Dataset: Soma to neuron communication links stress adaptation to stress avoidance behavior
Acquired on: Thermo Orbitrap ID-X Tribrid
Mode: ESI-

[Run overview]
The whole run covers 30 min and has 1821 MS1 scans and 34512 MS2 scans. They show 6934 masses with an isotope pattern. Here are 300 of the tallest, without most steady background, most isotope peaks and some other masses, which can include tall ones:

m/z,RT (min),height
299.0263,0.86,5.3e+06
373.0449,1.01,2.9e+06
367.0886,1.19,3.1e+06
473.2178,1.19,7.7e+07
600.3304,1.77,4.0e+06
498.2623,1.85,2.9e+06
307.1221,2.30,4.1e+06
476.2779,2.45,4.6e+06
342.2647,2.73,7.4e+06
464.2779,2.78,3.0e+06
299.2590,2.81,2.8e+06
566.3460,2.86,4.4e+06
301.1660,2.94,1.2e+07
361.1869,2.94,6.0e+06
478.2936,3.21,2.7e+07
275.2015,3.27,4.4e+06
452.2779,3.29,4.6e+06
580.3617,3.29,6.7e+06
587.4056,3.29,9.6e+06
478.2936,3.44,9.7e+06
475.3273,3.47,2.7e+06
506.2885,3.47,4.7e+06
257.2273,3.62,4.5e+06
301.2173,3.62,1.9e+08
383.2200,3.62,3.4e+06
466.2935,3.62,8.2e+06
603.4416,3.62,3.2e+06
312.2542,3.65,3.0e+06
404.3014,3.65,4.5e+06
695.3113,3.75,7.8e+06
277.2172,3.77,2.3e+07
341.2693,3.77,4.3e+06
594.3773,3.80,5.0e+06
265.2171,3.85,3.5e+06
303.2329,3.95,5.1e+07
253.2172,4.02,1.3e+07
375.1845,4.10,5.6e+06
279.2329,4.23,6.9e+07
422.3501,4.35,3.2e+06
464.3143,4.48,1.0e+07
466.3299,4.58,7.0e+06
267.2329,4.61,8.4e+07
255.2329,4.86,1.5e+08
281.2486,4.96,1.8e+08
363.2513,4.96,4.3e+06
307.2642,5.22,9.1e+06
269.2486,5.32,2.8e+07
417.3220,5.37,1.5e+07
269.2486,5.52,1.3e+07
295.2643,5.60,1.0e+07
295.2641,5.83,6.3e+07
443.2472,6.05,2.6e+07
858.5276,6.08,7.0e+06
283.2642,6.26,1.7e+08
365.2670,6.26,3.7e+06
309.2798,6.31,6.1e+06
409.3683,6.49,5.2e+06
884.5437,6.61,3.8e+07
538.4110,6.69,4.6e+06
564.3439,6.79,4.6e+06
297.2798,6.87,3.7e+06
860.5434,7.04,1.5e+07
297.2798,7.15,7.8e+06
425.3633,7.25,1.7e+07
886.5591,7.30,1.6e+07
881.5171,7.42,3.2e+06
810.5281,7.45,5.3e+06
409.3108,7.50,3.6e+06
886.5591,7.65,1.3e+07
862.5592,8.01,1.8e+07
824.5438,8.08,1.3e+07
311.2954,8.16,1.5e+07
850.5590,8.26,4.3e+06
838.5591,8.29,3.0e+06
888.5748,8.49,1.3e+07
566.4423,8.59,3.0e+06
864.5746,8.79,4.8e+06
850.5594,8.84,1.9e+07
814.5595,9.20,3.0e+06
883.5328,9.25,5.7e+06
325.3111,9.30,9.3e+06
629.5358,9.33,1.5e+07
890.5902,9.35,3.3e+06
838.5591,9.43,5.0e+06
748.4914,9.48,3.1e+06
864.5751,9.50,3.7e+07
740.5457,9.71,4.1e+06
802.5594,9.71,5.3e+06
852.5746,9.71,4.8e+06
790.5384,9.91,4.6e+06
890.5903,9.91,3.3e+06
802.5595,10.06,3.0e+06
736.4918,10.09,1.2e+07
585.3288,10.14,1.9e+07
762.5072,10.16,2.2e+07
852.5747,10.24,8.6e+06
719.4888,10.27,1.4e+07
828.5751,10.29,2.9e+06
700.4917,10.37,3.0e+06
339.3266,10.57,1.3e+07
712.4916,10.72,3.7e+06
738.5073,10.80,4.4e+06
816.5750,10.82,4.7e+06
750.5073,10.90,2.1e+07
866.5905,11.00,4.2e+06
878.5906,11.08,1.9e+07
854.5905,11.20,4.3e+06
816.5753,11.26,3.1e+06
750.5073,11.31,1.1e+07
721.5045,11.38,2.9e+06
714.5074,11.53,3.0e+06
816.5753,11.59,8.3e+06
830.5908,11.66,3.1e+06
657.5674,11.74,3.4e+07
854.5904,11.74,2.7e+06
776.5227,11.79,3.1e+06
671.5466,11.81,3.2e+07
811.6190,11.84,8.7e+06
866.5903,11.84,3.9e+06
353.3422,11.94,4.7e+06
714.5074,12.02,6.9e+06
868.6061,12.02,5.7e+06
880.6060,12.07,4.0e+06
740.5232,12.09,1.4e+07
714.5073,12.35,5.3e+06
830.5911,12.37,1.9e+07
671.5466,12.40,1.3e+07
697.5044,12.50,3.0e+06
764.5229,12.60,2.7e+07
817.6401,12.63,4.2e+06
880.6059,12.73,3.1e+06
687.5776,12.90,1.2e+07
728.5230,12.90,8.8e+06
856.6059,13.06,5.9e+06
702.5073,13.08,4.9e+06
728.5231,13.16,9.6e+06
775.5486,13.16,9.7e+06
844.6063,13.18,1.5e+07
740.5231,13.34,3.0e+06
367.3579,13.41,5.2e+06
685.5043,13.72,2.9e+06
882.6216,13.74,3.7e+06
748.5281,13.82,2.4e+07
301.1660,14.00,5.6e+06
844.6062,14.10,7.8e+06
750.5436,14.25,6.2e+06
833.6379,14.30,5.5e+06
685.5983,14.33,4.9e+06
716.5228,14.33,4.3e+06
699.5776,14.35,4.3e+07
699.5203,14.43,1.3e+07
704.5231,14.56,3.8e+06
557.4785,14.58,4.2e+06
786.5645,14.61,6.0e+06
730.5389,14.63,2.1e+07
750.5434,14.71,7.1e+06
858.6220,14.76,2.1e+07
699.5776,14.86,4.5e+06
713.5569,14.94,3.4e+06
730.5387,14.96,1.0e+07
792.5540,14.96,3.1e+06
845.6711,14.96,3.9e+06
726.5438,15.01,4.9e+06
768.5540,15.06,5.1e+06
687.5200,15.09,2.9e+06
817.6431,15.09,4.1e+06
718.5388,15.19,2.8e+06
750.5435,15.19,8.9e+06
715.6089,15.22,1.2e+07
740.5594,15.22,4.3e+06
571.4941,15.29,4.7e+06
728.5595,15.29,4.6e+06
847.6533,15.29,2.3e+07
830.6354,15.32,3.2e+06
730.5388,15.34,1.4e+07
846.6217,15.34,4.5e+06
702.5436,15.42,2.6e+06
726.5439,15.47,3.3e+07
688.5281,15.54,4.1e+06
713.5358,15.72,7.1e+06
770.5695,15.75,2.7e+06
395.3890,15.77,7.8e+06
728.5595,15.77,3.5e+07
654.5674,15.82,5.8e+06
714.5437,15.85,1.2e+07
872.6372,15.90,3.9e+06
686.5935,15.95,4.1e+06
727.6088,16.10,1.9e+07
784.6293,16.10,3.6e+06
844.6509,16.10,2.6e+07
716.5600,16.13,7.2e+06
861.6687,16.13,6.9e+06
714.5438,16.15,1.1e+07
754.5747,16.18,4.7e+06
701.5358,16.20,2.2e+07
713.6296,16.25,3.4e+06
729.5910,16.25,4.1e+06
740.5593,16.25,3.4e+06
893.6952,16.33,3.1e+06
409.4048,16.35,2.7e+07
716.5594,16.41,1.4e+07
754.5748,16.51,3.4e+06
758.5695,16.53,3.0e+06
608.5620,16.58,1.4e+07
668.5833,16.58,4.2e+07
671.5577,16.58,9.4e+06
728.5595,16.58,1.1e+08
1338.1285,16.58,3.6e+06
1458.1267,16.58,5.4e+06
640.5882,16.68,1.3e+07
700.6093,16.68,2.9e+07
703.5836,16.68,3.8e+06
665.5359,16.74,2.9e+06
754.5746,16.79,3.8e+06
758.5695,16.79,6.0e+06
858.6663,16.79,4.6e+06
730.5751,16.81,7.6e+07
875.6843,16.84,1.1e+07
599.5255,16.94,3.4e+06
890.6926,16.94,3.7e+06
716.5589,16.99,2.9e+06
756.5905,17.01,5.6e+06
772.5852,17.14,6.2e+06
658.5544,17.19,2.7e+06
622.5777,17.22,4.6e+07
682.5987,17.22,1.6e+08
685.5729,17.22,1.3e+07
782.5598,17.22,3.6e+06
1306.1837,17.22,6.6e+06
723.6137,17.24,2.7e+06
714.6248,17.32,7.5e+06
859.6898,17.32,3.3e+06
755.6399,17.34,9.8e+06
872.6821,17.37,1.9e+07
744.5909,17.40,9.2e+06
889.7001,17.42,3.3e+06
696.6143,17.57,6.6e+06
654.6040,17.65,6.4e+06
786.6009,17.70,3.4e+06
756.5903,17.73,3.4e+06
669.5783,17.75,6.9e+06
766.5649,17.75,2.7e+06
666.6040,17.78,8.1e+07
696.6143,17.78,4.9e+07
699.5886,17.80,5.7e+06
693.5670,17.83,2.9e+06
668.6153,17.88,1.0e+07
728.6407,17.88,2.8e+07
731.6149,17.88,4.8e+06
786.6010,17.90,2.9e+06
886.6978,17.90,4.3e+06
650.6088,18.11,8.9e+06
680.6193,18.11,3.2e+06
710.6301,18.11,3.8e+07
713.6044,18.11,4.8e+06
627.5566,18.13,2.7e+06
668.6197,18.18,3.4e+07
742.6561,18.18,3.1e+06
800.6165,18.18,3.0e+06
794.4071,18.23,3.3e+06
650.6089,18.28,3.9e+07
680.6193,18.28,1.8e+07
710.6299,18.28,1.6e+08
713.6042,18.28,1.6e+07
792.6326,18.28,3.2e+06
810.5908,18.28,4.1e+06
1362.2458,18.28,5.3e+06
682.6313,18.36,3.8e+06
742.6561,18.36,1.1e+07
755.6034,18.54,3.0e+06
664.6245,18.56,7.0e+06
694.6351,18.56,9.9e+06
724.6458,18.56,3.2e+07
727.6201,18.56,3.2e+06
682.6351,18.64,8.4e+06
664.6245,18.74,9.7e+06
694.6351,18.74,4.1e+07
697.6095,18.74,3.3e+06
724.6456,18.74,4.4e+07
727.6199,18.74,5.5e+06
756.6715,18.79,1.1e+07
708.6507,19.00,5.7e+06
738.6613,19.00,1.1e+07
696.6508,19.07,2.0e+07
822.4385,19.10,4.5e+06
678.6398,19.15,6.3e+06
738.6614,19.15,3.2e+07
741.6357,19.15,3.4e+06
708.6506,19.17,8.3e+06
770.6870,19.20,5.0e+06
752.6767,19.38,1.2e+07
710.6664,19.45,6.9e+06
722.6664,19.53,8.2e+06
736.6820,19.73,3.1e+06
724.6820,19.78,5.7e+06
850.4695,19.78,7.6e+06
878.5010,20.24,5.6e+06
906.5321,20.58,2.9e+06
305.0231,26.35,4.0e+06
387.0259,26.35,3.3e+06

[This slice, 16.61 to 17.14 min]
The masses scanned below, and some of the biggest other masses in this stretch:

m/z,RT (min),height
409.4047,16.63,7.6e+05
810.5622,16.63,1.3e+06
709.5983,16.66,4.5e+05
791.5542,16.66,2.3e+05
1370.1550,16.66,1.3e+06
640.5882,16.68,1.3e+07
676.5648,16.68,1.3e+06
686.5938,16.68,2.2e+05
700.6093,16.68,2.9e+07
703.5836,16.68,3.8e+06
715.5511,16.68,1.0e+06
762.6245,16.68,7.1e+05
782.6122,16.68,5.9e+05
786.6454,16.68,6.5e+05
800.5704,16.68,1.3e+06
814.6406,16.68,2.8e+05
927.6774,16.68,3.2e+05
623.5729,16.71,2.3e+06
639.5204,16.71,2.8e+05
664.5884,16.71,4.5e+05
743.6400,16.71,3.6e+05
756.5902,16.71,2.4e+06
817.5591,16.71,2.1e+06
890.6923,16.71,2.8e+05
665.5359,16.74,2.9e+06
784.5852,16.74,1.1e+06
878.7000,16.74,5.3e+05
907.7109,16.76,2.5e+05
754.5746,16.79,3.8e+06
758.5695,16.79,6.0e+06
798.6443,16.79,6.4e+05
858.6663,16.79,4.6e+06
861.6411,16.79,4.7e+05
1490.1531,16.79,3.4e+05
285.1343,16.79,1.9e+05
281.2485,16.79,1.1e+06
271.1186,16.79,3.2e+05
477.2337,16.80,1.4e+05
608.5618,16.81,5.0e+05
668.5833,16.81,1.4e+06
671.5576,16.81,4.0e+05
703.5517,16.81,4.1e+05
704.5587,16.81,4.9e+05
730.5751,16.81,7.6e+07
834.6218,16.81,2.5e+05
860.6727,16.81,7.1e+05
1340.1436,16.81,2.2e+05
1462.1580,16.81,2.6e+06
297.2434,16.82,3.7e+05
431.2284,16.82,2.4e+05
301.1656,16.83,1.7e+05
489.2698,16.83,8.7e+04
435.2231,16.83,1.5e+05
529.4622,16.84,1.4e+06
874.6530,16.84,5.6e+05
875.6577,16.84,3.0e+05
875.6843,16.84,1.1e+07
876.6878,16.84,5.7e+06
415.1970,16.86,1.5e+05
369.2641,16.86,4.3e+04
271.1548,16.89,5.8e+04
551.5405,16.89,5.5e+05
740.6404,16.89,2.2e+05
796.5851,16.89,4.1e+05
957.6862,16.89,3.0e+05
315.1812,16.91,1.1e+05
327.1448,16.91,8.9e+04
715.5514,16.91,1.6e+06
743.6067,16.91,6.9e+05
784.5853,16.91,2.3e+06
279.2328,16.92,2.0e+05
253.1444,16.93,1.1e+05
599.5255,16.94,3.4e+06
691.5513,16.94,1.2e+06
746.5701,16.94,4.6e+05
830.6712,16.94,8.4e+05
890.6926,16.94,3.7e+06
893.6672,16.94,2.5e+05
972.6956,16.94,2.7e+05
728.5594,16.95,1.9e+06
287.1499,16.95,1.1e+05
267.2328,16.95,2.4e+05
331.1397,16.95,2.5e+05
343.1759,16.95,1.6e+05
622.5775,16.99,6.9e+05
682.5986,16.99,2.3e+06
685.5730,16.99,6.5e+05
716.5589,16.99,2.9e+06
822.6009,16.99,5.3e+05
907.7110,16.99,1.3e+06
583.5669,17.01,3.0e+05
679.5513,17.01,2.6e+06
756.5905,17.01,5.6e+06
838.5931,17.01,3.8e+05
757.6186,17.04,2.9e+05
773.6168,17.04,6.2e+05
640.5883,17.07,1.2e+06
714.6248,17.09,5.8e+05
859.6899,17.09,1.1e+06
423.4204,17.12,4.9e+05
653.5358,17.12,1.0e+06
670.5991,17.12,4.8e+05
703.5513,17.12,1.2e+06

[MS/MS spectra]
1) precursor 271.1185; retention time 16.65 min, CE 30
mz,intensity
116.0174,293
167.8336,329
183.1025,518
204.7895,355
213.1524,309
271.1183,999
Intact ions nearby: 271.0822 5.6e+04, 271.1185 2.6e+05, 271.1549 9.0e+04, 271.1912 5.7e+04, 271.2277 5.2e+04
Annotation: Best ion formula, uncertain: C13H19O6-. A better scan would help confirm this. The spectrum may be mixed.

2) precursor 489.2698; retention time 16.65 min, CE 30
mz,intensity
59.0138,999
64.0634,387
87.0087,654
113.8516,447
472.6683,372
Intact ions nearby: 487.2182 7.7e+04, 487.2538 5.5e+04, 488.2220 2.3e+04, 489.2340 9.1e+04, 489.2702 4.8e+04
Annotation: Best ion formula, uncertain: C24H41O10-. This ion alone may not settle the call. The spectrum may be mixed.
Fragment ions:
  59.0138: C2H3O2-
  87.0087: C3H3O3-

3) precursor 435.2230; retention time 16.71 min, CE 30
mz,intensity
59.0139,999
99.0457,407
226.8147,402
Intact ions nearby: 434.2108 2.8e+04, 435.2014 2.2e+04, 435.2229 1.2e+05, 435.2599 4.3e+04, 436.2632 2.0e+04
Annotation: Ion formula C20H35O10-; adduct and structure open. A better scan would help confirm this.
Fragment ions:
  59.0139: C2H3O2-
  99.0457: C5H7O2-

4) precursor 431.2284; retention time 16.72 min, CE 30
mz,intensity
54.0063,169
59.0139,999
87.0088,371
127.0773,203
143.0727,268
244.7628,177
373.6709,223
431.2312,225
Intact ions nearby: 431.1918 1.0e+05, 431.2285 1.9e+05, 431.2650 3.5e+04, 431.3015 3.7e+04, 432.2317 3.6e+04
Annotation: Ion formula C21H35O9-; adduct and structure open. A better scan would help confirm this.
Fragment ions:
  59.0139: C2H3O2-
  87.0088: C3H3O3-
  127.0773: C7H11O2-
  431.2312: C21H35O9- (precursor)

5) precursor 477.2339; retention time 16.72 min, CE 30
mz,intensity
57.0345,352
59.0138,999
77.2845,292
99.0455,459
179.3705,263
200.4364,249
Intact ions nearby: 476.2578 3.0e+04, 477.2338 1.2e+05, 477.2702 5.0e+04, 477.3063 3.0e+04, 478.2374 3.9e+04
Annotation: Ion formula C22H37O11-; adduct and structure open. Class: Saccharolipids.
Fragment ions:
  57.0345: C3H5O-
  59.0138: C2H3O2-
  99.0455: C5H7O2-

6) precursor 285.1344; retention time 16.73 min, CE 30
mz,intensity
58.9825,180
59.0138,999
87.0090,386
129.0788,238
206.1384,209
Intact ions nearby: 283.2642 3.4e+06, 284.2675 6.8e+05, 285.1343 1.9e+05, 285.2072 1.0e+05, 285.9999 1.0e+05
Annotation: Best ion formula, uncertain: C14H21O6-. The spectrum may be mixed.
Fragment ions:
  59.0138: C2H3O2-
  87.0090: C3H3O3-

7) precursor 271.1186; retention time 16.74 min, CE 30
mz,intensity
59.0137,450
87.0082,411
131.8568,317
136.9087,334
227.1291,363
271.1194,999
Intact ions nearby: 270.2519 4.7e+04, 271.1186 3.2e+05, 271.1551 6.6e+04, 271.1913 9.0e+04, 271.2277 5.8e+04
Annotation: Best ion formula, uncertain: C13H19O6-.
Fragment ions:
  59.0137: C2H3O2-
  87.0082: C3H3O3-
  227.1291: C12H19O4- (CO2 lost)
  271.1194: C13H19O6- (precursor)
Chance of each structure for C13H20O6 [M-H]-:
  0.13 Asperitaconic acid B, C=C(C(=O)O)C(CCCCCCOC(C)=O)C(=O)O
  0.08 6-Acetoxy-piliformic-acid, CC(=O)OCCCCCC=C(C(=O)O)C(C)C(=O)O
  0.79 something else

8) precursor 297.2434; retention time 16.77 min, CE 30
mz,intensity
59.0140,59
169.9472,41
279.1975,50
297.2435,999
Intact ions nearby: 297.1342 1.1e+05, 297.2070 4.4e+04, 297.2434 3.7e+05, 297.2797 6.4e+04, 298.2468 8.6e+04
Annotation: Best ion formula, uncertain: C18H33O3-.

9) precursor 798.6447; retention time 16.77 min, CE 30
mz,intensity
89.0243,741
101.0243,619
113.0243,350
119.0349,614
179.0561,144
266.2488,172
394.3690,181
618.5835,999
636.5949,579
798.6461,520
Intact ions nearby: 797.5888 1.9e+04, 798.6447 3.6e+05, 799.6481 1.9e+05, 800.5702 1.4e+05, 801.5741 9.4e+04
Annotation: [M-H]- of HexCer 40:1;O3, C46H89NO9.
Fragment ions:
  89.0243: C3H5O3-
  101.0243: C4H5O3-
  113.0243: C5H5O3-
  119.0349: C4H7O4-
  179.0561: C6H11O6-
  266.2488: C17H32NO-
  394.3690: C25H48NO2-
  618.5835: C40H76NO3-
  636.5949: C40H78NO4-
  798.6461: C46H88NO9- (precursor)

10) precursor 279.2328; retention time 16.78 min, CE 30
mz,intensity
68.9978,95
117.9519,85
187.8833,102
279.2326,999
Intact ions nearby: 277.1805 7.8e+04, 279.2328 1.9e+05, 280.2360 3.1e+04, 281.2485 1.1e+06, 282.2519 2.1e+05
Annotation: Best ion formula, uncertain: C18H31O2-. A better scan would help confirm this.

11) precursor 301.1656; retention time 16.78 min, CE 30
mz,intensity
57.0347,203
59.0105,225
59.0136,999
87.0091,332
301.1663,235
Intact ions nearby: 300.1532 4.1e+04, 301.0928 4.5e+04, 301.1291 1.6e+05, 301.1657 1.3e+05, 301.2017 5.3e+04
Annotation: Best ion formula, uncertain: C15H25O6-. The spectrum may be mixed.
Fragment ions:
  57.0347: C3H5O-
  59.0136: C2H3O2-
  87.0091: C3H3O3-
  301.1663: C15H25O6- (precursor)

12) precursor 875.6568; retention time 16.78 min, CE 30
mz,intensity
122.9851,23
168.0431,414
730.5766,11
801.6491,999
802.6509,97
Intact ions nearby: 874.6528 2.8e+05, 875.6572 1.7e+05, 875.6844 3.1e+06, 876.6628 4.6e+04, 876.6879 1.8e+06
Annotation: Ion formula C48H93NO10P-; adduct and structure open. What was isolated is the M+1 isotope of that ion. The spectrum may be mixed.

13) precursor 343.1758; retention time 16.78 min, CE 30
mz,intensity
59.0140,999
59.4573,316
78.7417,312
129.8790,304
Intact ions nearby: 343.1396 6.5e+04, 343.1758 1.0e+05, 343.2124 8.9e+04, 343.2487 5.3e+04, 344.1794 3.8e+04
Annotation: Ion formula C17H27O7-; adduct and structure open. A better scan would help confirm this. The spectrum may be mixed.
Fragment ions:
  59.0140: C2H3O2-

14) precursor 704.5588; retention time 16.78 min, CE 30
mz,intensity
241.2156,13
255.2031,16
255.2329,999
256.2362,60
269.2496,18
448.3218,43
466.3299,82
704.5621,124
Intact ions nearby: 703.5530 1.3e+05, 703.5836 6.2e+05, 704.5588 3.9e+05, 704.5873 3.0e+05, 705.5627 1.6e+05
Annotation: C39H79NO7P-; most likely C39H80NO7P as [M-H]-. No structure assigned. Class: Glycerophospholipids.
Fragment ions:
  255.2329: C16H31O2-
  466.3299: C23H49NO6P-
  704.5621: C39H79NO7P- (precursor)

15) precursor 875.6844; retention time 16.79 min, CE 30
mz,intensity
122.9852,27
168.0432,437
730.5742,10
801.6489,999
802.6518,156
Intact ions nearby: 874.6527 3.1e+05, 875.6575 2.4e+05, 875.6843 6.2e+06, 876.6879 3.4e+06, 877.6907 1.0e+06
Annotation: Probably SM 41:1;O3, C46H93N2O7P, as [M+CH3COO]-.
Fragment ions:
  168.0432: C4H11NO4P-
  801.6489: C45H90N2O7P- (C3H6O2 lost)

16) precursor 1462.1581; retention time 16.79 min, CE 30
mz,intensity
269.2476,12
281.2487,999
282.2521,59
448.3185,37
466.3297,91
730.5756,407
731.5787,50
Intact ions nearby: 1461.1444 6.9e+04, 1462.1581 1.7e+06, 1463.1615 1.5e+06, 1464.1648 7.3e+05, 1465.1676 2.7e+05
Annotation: Ion formula C82H163N2O14P2-; adduct and structure open. Class: Glycerophospholipids. This ion alone may not settle the call.
Fragment ions:
  281.2487: C18H33O2-
  466.3297: C23H49NO6P-

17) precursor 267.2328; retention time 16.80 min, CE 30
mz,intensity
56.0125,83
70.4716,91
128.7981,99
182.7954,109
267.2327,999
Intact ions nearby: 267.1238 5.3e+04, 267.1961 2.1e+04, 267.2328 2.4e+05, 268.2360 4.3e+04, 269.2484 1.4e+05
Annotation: Ion formula C17H31O2-; adduct and structure open. A better scan would help confirm this.

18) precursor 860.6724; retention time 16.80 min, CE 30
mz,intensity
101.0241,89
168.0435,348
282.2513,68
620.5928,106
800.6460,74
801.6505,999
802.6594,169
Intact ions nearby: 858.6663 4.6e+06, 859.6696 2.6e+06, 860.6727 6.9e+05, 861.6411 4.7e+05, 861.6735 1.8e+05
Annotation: Best ion formula, uncertain: C48H92NO11-. What was isolated is the M+2 isotope of that ion.

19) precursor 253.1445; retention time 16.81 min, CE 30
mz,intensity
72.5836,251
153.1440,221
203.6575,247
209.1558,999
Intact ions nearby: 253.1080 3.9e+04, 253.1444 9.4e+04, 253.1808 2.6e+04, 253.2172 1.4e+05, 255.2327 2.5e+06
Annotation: Ion formula C14H21O4-; adduct and structure open. A better scan would help confirm this. The spectrum may be mixed.

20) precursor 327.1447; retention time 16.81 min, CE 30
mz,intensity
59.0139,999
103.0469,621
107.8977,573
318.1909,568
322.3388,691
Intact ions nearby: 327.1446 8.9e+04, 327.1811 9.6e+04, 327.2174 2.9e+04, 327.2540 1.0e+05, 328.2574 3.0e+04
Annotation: Best ion formula, uncertain: C16H23O7-. A better scan would help confirm this. The spectrum may be mixed.

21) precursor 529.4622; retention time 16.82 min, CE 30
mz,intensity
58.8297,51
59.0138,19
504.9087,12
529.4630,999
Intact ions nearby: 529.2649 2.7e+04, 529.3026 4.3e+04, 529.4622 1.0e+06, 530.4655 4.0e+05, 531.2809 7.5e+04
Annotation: Best ion formula, uncertain: C35H61O3-. A better scan would help confirm this.

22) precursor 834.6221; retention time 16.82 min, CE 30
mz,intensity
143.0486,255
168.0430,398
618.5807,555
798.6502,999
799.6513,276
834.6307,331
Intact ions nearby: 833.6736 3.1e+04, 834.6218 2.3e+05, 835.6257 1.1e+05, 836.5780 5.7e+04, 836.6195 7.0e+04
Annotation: Elutes with scan 9, and together they fit one molecule, C46H89NO9, as [M-H]- there and [M+Cl]- here. Without that clue: Best ion formula, uncertain: C45H89NO10P-. A better scan would help confirm this.

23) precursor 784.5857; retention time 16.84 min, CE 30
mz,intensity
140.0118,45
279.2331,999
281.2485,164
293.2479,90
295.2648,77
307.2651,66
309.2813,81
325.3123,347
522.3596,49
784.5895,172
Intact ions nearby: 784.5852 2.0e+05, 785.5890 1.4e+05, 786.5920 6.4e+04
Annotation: Fragments are those of a phosphatidylethanolamine. Mass fits PE 18:2_21:0, C44H84NO8P, as [M-H]-. Chain lengths come from the fragments; sn-positions and double-bond positions are open.
Fragment ions:
  140.0118: C2H7NO4P-
  279.2331: C18H31O2-
  281.2485: C18H33O2-
  293.2479: C19H33O2-
  295.2648: C19H35O2-
  307.2651: C20H35O2-
  784.5895: C44H83NO8P- (precursor)

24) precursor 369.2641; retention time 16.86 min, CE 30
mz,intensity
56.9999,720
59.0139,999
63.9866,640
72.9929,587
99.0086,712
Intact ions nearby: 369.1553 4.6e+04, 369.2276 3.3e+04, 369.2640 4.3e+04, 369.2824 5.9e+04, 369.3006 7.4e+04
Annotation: Ion formula C21H37O5-; adduct and structure open.
Fragment ions:
  59.0139: C2H3O2-
  72.9929: C2HO3-
  99.0086: C4H3O3-

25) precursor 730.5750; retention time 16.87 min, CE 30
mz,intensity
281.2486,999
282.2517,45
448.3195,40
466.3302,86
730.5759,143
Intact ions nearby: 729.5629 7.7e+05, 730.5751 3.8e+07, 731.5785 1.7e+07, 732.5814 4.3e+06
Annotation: C41H81NO7P-; most likely C41H82NO7P as [M-H]-. No structure assigned. Class: Glycerophospholipids.
Fragment ions:
  281.2486: C18H33O2-
  448.3195: C23H47NO5P-
  466.3302: C23H49NO6P-
  730.5759: C41H81NO7P- (precursor)

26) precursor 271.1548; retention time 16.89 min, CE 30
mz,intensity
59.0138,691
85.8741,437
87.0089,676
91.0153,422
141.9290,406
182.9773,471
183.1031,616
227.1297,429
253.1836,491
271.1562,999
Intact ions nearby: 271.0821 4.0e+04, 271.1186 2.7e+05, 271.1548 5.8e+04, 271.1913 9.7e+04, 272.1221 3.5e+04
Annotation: Ion formula C14H23O5-; adduct and structure open. A better scan would help confirm this. The spectrum may be mixed.
Fragment ions:
  59.0138: C2H3O2-
  87.0089: C3H3O3-
  183.1031: C10H15O3- (C4H8O2 lost)
  227.1297: C12H19O4- (C2H4O lost)
  271.1562: C14H23O5- (precursor)

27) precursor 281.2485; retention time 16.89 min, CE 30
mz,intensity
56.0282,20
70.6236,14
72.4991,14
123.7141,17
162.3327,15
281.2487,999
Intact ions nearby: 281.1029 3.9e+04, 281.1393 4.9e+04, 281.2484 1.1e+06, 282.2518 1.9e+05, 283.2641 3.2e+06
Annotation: Ion formula C18H33O2-; adduct and structure open. May be an in-source fragment.

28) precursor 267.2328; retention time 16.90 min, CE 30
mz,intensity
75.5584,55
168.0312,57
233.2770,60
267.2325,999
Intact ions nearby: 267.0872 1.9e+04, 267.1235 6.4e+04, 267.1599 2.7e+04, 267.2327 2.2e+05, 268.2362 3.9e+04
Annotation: Ion formula C17H31O2-; adduct and structure open. A better scan would help confirm this.

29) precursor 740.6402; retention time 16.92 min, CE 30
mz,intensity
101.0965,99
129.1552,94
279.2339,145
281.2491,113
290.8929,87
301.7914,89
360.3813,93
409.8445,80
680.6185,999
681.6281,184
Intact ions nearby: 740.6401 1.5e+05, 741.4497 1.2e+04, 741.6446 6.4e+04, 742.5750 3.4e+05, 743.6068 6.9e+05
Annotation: C44H86NO7-; most likely C42H83NO5 as [M+CH3COO]-. No structure assigned. Class: Sphingolipids.
Fragment ions:
  101.0965: C6H13O-
  281.2491: C18H33O2-
  680.6185: C42H82NO5- (C2H4O2 lost)

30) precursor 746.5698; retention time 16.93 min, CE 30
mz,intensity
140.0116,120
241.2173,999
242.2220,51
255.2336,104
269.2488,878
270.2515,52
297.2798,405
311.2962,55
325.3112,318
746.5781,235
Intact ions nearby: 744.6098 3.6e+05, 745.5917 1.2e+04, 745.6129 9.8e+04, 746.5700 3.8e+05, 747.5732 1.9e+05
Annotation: phosphatidylethanolamine; PE 36:0; C41H82NO8P; [M-H]-. Only the total of carbons and double bonds is known.
Fragment ions:
  140.0116: C2H7NO4P-
  241.2173: C15H29O2-
  255.2336: C16H31O2-
  269.2488: C17H33O2-
  297.2798: C19H37O2-
  311.2962: C20H39O2-
  325.3112: C21H41O2-
  746.5781: C41H81NO8P- (precursor)

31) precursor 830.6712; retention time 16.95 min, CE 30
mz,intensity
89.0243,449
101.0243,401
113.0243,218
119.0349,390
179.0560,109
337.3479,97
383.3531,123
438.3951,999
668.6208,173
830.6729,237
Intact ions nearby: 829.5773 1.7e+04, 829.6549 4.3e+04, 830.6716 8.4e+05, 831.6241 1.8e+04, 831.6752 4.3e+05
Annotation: [M-H]- of HexCer 41:0;O4, C47H93NO10.
Fragment ions:
  89.0243: C3H5O3-
  101.0243: C4H5O3-
  113.0243: C5H5O3-
  119.0349: C4H7O4-
  179.0560: C6H11O6-
  337.3479: C23H45O-
  383.3531: C24H47O3-
  438.3951: C27H52NO3-
  668.6208: C41H82NO5-
  830.6729: C47H92NO10- (precursor)

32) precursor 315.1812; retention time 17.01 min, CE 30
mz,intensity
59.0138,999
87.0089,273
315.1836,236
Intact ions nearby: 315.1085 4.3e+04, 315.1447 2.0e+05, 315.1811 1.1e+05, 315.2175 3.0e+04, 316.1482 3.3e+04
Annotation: Ion formula C16H27O6-; adduct and structure open.
Fragment ions:
  59.0138: C2H3O2-
  87.0089: C3H3O3-
  315.1836: C16H27O6- (precursor)

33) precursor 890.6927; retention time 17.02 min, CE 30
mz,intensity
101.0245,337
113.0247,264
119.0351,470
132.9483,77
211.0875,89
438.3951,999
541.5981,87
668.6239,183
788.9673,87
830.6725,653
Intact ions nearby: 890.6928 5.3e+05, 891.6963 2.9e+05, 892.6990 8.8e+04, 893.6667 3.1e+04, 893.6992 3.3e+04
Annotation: C49H96NO12-; most likely C47H93NO10 as [M+CH3COO]-. No structure assigned.
Fragment ions:
  101.0245: C4H5O3-
  113.0247: C5H5O3-
  119.0351: C4H7O4-
  438.3951: C27H52NO3-
  830.6725: C47H92NO10- (C2H4O2 lost)

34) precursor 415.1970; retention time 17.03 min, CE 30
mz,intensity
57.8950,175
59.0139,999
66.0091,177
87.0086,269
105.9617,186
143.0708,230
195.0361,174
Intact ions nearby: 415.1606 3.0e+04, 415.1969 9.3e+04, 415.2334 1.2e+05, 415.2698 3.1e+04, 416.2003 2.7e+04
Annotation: Best ion formula, uncertain: C20H31O9-. The spectrum may be mixed.
Fragment ions:
  59.0139: C2H3O2-
  87.0086: C3H3O3-
  143.0708: C7H11O3-

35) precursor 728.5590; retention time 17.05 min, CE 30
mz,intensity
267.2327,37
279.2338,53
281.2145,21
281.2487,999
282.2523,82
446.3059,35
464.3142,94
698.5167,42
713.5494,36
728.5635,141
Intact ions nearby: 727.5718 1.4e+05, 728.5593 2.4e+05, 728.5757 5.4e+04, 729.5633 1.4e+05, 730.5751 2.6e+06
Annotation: C41H79NO7P-; most likely C41H80NO7P as [M-H]-. No structure assigned. Class: Glycerophospholipids.
Fragment ions:
  279.2338: C18H31O2-
  281.2487: C18H33O2-
  464.3142: C23H47NO6P-
  728.5635: C41H79NO7P- (precursor)

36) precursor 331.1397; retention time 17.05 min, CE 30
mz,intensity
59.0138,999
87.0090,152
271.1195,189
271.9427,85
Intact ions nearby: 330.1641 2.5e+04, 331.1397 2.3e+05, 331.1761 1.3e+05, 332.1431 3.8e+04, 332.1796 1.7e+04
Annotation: Ion formula C15H23O8-; adduct and structure open.
Fragment ions:
  59.0138: C2H3O2-
  87.0090: C3H3O3-
  271.1195: C13H19O6- (C2H4O2 lost)

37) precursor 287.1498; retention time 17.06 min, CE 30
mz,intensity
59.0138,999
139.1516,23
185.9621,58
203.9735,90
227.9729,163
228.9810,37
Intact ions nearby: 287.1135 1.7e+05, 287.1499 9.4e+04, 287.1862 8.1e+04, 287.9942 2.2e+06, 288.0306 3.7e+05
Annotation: Best ion formula, uncertain: C14H23O6-. The spectrum may be mixed.
Fragment ions:
  59.0138: C2H3O2-

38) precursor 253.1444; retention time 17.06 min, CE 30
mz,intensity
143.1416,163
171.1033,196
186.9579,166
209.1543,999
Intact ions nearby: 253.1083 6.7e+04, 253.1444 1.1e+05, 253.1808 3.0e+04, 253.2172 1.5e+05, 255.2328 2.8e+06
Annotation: C14H21O4-; most likely C14H22O4 as [M-H]-. No structure assigned. The spectrum may be mixed.
Fragment ions:
  171.1033: C9H15O3- (C5H6O lost)
  209.1543: C13H21O2- (CO2 lost)
Chance of each structure for C14H22O4 [M-H]-:
  0.26 C=C1C(=O)OC(CCCCCCCC)C1C(=O)O
  0.05 4-methyl-2-octyl-5-oxo-2H-furan-3-carboxylic acid, CCCCCCCCC1OC(=O)C(C)=C1C(=O)O
  0.69 something else

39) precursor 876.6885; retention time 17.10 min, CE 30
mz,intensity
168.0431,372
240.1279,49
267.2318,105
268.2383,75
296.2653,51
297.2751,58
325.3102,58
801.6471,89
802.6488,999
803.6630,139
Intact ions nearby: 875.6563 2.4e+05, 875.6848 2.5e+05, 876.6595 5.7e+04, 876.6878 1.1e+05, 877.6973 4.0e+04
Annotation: Best ion formula, uncertain: C48H96N2O9P-. What was isolated is the M+1 isotope of that ion.

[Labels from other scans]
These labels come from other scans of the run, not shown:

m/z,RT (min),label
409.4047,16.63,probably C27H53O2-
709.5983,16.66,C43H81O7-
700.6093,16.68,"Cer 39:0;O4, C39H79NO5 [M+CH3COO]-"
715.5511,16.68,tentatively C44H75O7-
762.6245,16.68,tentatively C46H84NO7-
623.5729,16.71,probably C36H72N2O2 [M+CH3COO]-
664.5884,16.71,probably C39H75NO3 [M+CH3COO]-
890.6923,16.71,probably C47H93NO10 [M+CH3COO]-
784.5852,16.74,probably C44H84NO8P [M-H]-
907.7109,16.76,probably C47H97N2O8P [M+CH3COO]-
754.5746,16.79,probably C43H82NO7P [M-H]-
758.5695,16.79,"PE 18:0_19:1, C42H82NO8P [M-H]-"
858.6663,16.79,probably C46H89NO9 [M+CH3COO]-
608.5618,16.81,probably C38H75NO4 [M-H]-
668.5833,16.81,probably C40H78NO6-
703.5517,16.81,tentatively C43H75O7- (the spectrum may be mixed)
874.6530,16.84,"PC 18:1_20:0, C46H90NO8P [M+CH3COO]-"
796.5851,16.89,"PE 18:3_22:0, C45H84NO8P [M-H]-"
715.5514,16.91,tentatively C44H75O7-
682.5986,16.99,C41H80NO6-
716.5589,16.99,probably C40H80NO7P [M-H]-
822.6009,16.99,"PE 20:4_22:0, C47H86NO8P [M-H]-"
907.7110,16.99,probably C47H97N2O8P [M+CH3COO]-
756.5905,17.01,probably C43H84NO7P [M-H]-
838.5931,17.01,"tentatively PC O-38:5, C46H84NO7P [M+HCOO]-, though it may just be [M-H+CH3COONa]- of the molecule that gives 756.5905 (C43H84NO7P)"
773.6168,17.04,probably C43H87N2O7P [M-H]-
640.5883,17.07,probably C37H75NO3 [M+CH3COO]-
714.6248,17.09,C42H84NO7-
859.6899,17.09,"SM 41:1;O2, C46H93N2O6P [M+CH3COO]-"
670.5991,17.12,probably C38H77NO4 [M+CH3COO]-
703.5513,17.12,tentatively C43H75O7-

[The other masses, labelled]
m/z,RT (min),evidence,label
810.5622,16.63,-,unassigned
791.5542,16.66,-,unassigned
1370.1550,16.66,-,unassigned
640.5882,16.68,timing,probably [M-H]- of the molecule that gives 700.6093 (Cer 39:0;O4)
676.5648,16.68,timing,probably [M+Cl]- of the molecule that gives 700.6093 (Cer 39:0;O4)
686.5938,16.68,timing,probably [M+HCOO]- of the molecule that gives 700.6093 (Cer 39:0;O4)
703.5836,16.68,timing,probably [M+NO3]- of the molecule that gives 700.6093 (Cer 39:0;O4)
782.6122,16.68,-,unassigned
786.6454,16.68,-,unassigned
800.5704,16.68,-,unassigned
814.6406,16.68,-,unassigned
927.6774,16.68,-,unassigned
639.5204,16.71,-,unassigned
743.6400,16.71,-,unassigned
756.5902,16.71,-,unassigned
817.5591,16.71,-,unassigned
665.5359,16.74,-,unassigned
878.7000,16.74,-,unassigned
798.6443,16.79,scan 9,"HexCer 40:1;O3, C46H89NO9 [M-H]-"
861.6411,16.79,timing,probably [M+NO3]- of the molecule that gives 798.6443 (HexCer 40:1;O3)
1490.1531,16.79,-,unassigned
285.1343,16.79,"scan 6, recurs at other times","tentatively C14H21O6- (the spectrum may be mixed) (perhaps background, or a peak's tail)"
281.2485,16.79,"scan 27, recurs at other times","probably C18H33O2- (perhaps background, or a peak's tail)"
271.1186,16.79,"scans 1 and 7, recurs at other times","tentatively C13H19O6- (the spectrum may be mixed) (perhaps background, or a peak's tail)"
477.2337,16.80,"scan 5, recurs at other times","C22H37O11- (perhaps background, or a peak's tail)"
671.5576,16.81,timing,probably [M+NO3]- of the molecule that gives 608.5618 (C38H75NO4)
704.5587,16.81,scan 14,probably C39H80NO7P [M-H]-
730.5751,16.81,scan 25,probably C41H82NO7P [M-H]-
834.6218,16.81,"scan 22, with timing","tentatively C45H89NO10P-, though it may just be [M+Cl]- of the molecule that gives 798.6443 (HexCer 40:1;O3)"
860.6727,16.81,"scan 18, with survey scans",probably an isotope peak of 858.6663
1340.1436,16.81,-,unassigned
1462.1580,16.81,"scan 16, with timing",probably [2M-H]- of the molecule that gives 730.5751 (C41H82NO7P)
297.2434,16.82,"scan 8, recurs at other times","tentatively C18H33O3- (perhaps background, or a peak's tail)"
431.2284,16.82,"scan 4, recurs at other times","probably C21H35O9- (perhaps background, or a peak's tail)"
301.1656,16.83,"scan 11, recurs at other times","tentatively C15H25O6- (the spectrum may be mixed) (perhaps background, or a peak's tail)"
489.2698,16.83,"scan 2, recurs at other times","tentatively C24H41O10- (the spectrum may be mixed) (perhaps background, or a peak's tail)"
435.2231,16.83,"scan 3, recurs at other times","probably C20H35O10- (perhaps background, or a peak's tail)"
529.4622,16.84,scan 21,tentatively C35H61O3-
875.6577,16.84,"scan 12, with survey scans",probably an isotope peak of 874.6530
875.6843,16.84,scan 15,"likely SM 41:1;O3, C46H93N2O7P [M+CH3COO]-"
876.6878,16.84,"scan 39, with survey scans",probably an isotope peak of 875.6843
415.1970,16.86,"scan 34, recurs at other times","tentatively C20H31O9- (the spectrum may be mixed) (perhaps background, or a peak's tail)"
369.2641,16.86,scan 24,C21H37O5-
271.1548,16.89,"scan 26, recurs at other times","probably C14H23O5- (the spectrum may be mixed) (perhaps background, or a peak's tail)"
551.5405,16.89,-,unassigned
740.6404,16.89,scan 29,probably C42H83NO5 [M+CH3COO]-
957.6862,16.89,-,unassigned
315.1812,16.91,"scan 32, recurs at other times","C16H27O6- (perhaps background, or a peak's tail)"
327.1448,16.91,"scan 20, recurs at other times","tentatively C16H23O7- (the spectrum may be mixed) (perhaps background, or a peak's tail)"
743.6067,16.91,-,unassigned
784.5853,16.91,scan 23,"PE 18:2_21:0, C44H84NO8P [M-H]-"
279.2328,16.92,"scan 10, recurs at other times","tentatively C18H31O2- (perhaps background, or a peak's tail)"
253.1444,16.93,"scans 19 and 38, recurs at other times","probably C14H22O4 [M-H]- (the spectrum may be mixed) (perhaps background, or a peak's tail)"
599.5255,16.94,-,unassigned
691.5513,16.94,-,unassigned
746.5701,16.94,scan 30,"PE 36:0, C41H82NO8P [M-H]-"
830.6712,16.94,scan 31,"HexCer 41:0;O4, C47H93NO10 [M-H]-"
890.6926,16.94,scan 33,probably C47H93NO10 [M+CH3COO]-
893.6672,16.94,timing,probably [M+NO3]- of the molecule that gives 830.6712 (HexCer 41:0;O4)
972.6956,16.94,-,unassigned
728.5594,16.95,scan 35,probably C41H80NO7P [M-H]-
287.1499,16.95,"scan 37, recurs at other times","tentatively C14H23O6- (the spectrum may be mixed) (perhaps background, or a peak's tail)"
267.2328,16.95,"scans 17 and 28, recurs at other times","probably C17H31O2- (perhaps background, or a peak's tail)"
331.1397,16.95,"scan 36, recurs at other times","C15H23O8- (perhaps background, or a peak's tail)"
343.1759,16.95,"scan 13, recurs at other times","probably C17H27O7- (the spectrum may be mixed) (perhaps background, or a peak's tail)"
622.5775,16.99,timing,probably [M-H]- of the molecule that gives 682.5986 (C39H77NO4)
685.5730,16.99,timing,probably [M+NO3]- of the molecule that gives 682.5986 (C39H77NO4)
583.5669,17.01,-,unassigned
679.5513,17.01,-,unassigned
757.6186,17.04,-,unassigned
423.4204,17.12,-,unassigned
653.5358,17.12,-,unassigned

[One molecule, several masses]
- At 16.68 min, 5 masses probably come from one molecule, Cer 39:0;O4 (C39H79NO5): 700.6093 [M+CH3COO]-, 640.5882 [M-H]-, 686.5938 [M+HCOO]-, 676.5648 [M+Cl]- and 703.5836 [M+NO3]-.
- At 16.79 min, 2 masses probably come from one molecule, HexCer 40:1;O3 (C46H89NO9): 798.6443 [M-H]- and 861.6411 [M+NO3]-.
- At 16.81 min, 2 masses probably come from one molecule, C41H82NO7P: 730.5751 [M-H]- and 1462.1580 [2M-H]-.
- At 16.81 min, 2 masses probably come from one molecule, C38H75NO4: 608.5618 [M-H]- and 671.5576 [M+NO3]-.
- At 16.94 min, 2 masses probably come from one molecule, HexCer 41:0;O4 (C47H93NO10): 830.6712 [M-H]- and 893.6672 [M+NO3]-.
- At 16.99 min, 3 masses probably come from one molecule, C39H77NO4: 682.5986 [M+CH3COO]-, 622.5775 [M-H]- and 685.5730 [M+NO3]-.